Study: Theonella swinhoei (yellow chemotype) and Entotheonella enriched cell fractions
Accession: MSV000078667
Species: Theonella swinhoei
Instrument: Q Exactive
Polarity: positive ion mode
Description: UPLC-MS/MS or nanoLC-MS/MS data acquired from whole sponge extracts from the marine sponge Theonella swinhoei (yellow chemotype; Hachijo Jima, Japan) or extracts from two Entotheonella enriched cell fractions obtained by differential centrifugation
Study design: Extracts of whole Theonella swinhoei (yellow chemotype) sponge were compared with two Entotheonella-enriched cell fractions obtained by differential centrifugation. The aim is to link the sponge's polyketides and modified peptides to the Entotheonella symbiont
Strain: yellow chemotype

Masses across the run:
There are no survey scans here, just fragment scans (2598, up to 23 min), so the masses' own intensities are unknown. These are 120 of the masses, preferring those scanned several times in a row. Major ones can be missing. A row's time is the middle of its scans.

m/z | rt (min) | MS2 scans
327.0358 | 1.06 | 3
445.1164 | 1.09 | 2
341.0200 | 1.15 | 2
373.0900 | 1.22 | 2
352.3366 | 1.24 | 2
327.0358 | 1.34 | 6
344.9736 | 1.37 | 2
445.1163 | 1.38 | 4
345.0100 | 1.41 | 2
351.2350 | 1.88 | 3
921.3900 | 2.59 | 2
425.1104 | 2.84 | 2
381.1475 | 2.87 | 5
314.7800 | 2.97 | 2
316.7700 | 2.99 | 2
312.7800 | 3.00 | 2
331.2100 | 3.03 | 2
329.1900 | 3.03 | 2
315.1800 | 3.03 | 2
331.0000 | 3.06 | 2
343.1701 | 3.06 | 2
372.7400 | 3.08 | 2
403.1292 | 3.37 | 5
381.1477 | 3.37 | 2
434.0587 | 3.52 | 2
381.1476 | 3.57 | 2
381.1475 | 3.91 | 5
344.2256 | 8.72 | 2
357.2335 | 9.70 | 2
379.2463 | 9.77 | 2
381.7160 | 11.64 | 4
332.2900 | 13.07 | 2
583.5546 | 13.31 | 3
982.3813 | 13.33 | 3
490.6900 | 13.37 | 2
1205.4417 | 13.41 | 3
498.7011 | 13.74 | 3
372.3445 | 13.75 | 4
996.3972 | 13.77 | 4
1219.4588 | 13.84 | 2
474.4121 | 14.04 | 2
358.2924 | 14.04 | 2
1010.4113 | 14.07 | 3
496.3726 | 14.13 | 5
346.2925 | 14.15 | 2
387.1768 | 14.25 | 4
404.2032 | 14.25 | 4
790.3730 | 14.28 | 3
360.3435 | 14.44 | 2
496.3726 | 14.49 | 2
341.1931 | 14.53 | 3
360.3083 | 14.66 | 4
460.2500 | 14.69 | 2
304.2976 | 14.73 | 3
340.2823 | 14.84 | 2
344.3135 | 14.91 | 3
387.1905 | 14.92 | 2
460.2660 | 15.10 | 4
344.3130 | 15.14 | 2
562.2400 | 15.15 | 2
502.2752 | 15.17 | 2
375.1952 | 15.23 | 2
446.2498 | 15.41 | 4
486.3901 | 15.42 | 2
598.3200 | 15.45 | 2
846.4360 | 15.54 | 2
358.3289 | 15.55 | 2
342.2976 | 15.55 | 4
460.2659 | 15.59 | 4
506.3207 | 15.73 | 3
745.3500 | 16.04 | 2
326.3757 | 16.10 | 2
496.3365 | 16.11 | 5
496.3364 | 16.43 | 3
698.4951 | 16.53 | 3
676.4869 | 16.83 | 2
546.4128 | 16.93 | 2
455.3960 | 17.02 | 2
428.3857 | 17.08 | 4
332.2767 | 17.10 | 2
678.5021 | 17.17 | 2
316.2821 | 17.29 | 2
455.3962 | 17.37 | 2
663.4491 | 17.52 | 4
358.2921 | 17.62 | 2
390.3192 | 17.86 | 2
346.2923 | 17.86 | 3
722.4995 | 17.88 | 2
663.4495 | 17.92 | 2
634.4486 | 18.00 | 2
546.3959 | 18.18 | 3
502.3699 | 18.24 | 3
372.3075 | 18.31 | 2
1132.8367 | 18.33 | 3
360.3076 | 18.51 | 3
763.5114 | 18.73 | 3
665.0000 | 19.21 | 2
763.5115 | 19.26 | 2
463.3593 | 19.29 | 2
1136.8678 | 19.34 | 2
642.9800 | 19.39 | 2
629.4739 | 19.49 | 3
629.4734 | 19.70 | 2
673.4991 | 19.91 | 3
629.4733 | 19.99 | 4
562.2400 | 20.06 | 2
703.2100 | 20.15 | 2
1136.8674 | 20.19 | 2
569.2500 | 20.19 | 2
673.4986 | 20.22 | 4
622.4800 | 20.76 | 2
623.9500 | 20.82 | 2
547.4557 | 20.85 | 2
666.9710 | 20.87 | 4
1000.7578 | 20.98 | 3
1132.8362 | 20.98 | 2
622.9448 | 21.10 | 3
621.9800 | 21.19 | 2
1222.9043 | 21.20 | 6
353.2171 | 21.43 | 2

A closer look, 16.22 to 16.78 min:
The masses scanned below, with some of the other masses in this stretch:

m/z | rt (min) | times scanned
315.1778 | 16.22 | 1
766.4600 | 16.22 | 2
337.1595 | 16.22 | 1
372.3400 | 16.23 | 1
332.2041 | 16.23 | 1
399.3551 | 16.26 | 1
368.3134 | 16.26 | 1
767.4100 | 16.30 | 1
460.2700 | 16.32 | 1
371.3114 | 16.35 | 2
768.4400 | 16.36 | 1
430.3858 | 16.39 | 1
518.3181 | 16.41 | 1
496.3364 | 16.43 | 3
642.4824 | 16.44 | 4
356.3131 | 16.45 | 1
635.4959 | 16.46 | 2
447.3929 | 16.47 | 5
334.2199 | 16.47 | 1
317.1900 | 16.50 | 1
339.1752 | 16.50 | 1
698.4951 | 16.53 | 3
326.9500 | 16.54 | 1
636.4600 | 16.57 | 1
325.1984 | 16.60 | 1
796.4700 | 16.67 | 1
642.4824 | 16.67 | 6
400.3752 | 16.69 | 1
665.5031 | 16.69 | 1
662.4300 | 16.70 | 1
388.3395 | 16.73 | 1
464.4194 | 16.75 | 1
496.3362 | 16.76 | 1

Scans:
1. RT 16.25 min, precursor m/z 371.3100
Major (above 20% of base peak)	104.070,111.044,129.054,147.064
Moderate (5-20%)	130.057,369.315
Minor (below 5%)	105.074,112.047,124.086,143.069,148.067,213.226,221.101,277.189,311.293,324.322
Small ions: 111.044 C6H7O2+, 104.070 C4H10NO2+.

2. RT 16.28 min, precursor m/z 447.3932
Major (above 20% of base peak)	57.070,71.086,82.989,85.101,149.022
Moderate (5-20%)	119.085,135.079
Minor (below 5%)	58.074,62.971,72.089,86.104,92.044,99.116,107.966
Ion C26H56O3P+, likely [M+H]+ of C26H55O3P; structure open.

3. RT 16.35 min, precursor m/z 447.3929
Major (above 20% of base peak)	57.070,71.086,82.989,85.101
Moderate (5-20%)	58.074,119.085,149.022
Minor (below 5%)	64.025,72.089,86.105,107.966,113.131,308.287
Ion C26H56O3P+, likely [M+H]+ of C26H55O3P; structure open.

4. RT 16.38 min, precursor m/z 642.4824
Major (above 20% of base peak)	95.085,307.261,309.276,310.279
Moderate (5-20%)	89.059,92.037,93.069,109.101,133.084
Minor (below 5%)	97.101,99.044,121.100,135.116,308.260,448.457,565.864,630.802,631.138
Small ions: 109.101 C8H13+, 95.085 C7H11+, 93.069 C7H9+, 89.059 C4H9O2+. Commonly read as 89.059 (polyethylene glycol unit), though other structures fit.

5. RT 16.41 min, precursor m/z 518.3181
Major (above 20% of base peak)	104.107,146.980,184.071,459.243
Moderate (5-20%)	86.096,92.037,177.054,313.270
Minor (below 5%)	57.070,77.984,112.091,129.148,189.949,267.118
[M+Na]+ of C24H50NO7P. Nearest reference: LPC 16:0; the fit is partial.

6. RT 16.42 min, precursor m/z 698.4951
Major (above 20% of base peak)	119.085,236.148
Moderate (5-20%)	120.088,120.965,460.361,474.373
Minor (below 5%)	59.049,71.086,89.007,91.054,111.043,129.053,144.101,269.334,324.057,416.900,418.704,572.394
Level 3: DGTS 32:7 | C42H67NO7 | [M+H]+. Only the total of carbons and double bonds is known.

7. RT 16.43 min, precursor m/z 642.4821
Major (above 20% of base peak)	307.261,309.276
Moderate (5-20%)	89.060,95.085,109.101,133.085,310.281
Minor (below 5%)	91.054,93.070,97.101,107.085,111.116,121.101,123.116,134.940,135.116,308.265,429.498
Small ions: 109.101 C8H13+, 95.085 C7H11+, 89.060 C4H9O2+. Commonly read as 89.060 (polyethylene glycol unit), though other structures fit.

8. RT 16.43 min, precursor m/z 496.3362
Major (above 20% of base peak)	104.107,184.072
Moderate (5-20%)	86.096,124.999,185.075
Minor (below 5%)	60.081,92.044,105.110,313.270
Elutes with scan 5, and the two masses fit one molecule, C24H50NO7P, as [M+Na]+ there and [M+H]+ here. Fragments are those of a lysophosphatidylcholine. Mass fits LPC 16:0, C24H50NO7P, as [M+H]+.

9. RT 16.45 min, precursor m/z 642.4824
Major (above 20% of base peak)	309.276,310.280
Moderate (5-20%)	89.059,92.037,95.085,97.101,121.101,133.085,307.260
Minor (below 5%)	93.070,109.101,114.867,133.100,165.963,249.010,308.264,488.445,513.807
Small ions: 133.085 C6H13O3+, 121.101 C9H13+, 97.101 C7H13+, 95.085 C7H11+, 89.059 C4H9O2+.

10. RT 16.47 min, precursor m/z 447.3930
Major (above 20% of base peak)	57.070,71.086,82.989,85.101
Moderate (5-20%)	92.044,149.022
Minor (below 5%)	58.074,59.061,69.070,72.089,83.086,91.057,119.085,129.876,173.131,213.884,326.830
Ion C26H56O3P+, likely [M+H]+ of C26H55O3P; structure open.

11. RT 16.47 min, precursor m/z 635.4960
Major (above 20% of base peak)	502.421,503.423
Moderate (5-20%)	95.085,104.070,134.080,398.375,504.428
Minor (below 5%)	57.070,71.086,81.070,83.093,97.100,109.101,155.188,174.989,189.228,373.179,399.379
Ranked ion formulas (unconfirmed): C37H67N2O6+ 0.33. Small ions: 134.080 C5H12NO3+, 104.070 C4H10NO2+, 95.085 C7H11+.

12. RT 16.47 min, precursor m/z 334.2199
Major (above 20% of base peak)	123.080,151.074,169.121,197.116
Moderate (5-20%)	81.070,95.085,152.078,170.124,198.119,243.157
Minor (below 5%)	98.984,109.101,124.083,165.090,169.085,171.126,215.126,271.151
Ion C16H32NO6+, likely [M+NH4]+ of C16H28O6; structure open. Likely class: Fatty Acyls.

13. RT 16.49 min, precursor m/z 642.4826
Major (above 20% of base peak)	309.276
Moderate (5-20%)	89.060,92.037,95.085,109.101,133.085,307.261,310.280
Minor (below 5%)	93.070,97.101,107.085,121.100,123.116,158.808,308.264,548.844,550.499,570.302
Ranked ion formulas (unconfirmed): C43H64NO3+ 0.33. Small ions: 109.101 C8H13+, 95.085 C7H11+, 89.060 C4H9O2+.

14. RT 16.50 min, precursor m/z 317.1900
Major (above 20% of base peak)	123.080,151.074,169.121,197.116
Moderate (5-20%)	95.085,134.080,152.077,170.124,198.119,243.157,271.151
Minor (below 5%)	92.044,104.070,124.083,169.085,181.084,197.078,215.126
Small ions: 134.080 C5H12NO3+, 123.080 C8H11O+, 95.085 C7H11+.

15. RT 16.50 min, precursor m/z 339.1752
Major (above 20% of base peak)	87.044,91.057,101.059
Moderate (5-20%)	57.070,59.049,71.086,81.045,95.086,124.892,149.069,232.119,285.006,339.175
Appears at about the same time as scan 12, and together they fit one molecule, C16H28O6, as [M+NH4]+ there and [M+Na]+ here. The ion is then C16H28NaO6+.

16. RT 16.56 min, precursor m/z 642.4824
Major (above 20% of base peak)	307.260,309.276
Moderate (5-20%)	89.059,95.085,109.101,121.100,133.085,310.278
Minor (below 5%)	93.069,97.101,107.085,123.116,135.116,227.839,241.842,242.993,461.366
Ranked ion formulas (unconfirmed): C36H69NO6P+ 0.35. Small ions: 121.100 C9H13+, 109.101 C8H13+, 95.085 C7H11+, 89.059 C4H9O2+. Commonly read as 89.059 (polyethylene glycol unit), though other structures fit.

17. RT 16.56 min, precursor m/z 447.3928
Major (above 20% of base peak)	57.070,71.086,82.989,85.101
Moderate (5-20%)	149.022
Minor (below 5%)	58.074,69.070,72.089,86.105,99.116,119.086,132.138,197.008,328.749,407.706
Ion C26H56O3P+, likely [M+H]+ of C26H55O3P; structure open.

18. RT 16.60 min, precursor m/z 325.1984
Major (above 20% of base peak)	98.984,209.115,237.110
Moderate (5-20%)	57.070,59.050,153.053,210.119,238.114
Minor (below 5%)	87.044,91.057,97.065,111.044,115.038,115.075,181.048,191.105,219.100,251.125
Ion C18H29O5+, likely [M+H]+ of C18H28O5; structure open.

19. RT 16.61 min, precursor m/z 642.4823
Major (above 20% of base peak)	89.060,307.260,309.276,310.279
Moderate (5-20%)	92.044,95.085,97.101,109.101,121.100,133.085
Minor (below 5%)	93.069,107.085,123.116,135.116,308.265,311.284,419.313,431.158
Small ions: 121.100 C9H13+, 109.101 C8H13+, 97.101 C7H13+, 95.085 C7H11+, 89.060 C4H9O2+. Commonly read as 89.060 (polyethylene glycol unit), though other structures fit.

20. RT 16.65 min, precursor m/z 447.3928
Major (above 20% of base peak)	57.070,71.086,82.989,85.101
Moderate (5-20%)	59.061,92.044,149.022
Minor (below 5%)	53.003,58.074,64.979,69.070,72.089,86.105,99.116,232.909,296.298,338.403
Ion C26H56O3P+, likely [M+H]+ of C26H55O3P; structure open.

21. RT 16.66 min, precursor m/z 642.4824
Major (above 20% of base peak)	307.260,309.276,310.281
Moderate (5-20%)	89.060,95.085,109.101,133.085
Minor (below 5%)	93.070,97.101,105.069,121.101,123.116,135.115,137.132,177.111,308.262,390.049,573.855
Small ions: 109.101 C8H13+, 95.085 C7H11+, 89.060 C4H9O2+. Commonly read as 89.060 (polyethylene glycol unit), though other structures fit.

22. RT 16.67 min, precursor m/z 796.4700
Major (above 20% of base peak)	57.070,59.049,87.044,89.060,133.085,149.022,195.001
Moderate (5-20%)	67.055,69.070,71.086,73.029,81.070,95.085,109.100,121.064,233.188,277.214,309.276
Small ions: 133.085 C6H13O3+, 89.060 C4H9O2+, 87.044 C4H7O2+, 59.049 C3H7O+, 57.070 C4H9+. Commonly read as 133.085 (polyethylene glycol unit), 89.060 (polyethylene glycol unit), though other structures fit.

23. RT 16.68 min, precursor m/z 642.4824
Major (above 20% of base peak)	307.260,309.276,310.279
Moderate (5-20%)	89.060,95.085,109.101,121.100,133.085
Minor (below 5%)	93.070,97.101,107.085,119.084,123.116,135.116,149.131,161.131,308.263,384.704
Ranked ion formulas (unconfirmed): C43H64NO3+ 0.26. Small ions: 121.100 C9H13+, 109.101 C8H13+, 95.085 C7H11+, 89.060 C4H9O2+. Commonly read as 89.060 (polyethylene glycol unit), though other structures fit.

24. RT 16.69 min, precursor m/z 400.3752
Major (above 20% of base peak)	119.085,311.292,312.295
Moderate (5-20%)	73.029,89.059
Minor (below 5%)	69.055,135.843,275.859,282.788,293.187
The ion is C24H50NO3+.

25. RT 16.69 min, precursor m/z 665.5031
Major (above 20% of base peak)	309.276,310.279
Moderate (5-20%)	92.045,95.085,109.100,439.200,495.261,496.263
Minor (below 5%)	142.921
Small ions: 109.100 C8H13+, 95.085 C7H11+.

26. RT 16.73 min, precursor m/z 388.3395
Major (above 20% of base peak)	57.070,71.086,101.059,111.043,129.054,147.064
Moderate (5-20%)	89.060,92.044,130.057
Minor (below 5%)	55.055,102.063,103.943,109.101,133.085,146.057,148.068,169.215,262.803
Best ion formula, uncertain: C22H46NO4+. Another ion of the same compound would help confirm this.

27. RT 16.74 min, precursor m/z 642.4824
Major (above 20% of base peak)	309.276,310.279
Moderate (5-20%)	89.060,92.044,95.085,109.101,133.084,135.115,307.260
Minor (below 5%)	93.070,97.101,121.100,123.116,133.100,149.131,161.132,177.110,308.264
Small ions: 109.101 C8H13+, 95.085 C7H11+, 89.060 C4H9O2+.

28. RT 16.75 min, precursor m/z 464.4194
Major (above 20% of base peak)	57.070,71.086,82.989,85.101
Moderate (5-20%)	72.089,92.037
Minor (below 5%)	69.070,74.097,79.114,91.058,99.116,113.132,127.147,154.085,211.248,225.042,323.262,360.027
Best ion formula, uncertain: C26H59NO3P+. Another ion of the same compound would help confirm this.

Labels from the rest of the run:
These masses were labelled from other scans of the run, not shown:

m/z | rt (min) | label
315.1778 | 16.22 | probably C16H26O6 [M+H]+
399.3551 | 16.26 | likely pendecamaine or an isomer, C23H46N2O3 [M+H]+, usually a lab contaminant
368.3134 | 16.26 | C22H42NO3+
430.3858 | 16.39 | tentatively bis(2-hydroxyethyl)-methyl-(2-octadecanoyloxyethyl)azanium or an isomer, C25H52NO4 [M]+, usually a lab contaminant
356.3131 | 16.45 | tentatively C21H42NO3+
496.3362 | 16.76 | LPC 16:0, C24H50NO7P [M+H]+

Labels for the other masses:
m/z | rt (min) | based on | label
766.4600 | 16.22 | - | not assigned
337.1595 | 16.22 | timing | probably [M+Na]+ of the molecule that gives 315.1778 (C16H26O6)
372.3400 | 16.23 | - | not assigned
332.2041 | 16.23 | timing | probably [M+NH4]+ of the molecule that gives 315.1778 (C16H26O6)
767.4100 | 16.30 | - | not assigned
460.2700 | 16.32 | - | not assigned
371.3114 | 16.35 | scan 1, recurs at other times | not assigned (perhaps background, or a peak's tail)
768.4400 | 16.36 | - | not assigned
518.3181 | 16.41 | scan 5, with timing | probably [M+Na]+ of the molecule that gives 496.3364 (LPC 16:0)
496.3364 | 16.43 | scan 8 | LPC 16:0, C24H50NO7P [M+H]+
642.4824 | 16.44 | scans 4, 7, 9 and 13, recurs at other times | not assigned (perhaps background, or a peak's tail)
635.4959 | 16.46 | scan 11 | not assigned
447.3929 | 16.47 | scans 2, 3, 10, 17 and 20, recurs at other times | probably C26H55O3P [M+H]+ (perhaps background, or a peak's tail)
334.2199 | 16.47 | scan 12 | probably C16H28O6 [M+NH4]+
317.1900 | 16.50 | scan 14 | not assigned
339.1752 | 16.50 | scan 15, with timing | probably [M+Na]+ of the molecule that gives 334.2199 (C16H28O6)
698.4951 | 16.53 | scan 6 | DGTS 32:7, C42H67NO7 [M+H]+
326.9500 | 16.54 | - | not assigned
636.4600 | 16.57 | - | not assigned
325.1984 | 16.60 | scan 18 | probably C18H28O5 [M+H]+
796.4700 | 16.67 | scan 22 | not assigned
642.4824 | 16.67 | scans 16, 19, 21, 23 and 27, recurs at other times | not assigned (perhaps background, or a peak's tail)
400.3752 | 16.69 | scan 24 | C24H50NO3+
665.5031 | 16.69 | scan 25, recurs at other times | not assigned (perhaps background, or a peak's tail)
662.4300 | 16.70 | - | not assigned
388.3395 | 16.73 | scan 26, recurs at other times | tentatively C22H46NO4+ (perhaps background, or a peak's tail)
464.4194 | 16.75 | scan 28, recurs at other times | tentatively C26H59NO3P+ (perhaps background, or a peak's tail)

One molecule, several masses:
- At 16.22 min, 3 masses probably come from one molecule, C16H26O6: 315.1778 [M+H]+, 337.1595 [M+Na]+ and 332.2041 [M+NH4]+.
- At 16.43 min, 2 masses probably come from one molecule, LPC 16:0 (C24H50NO7P): 496.3364 [M+H]+ and 518.3181 [M+Na]+.
- At 16.47 min, 2 masses probably come from one molecule, C16H28O6: 334.2199 [M+NH4]+ and 339.1752 [M+Na]+.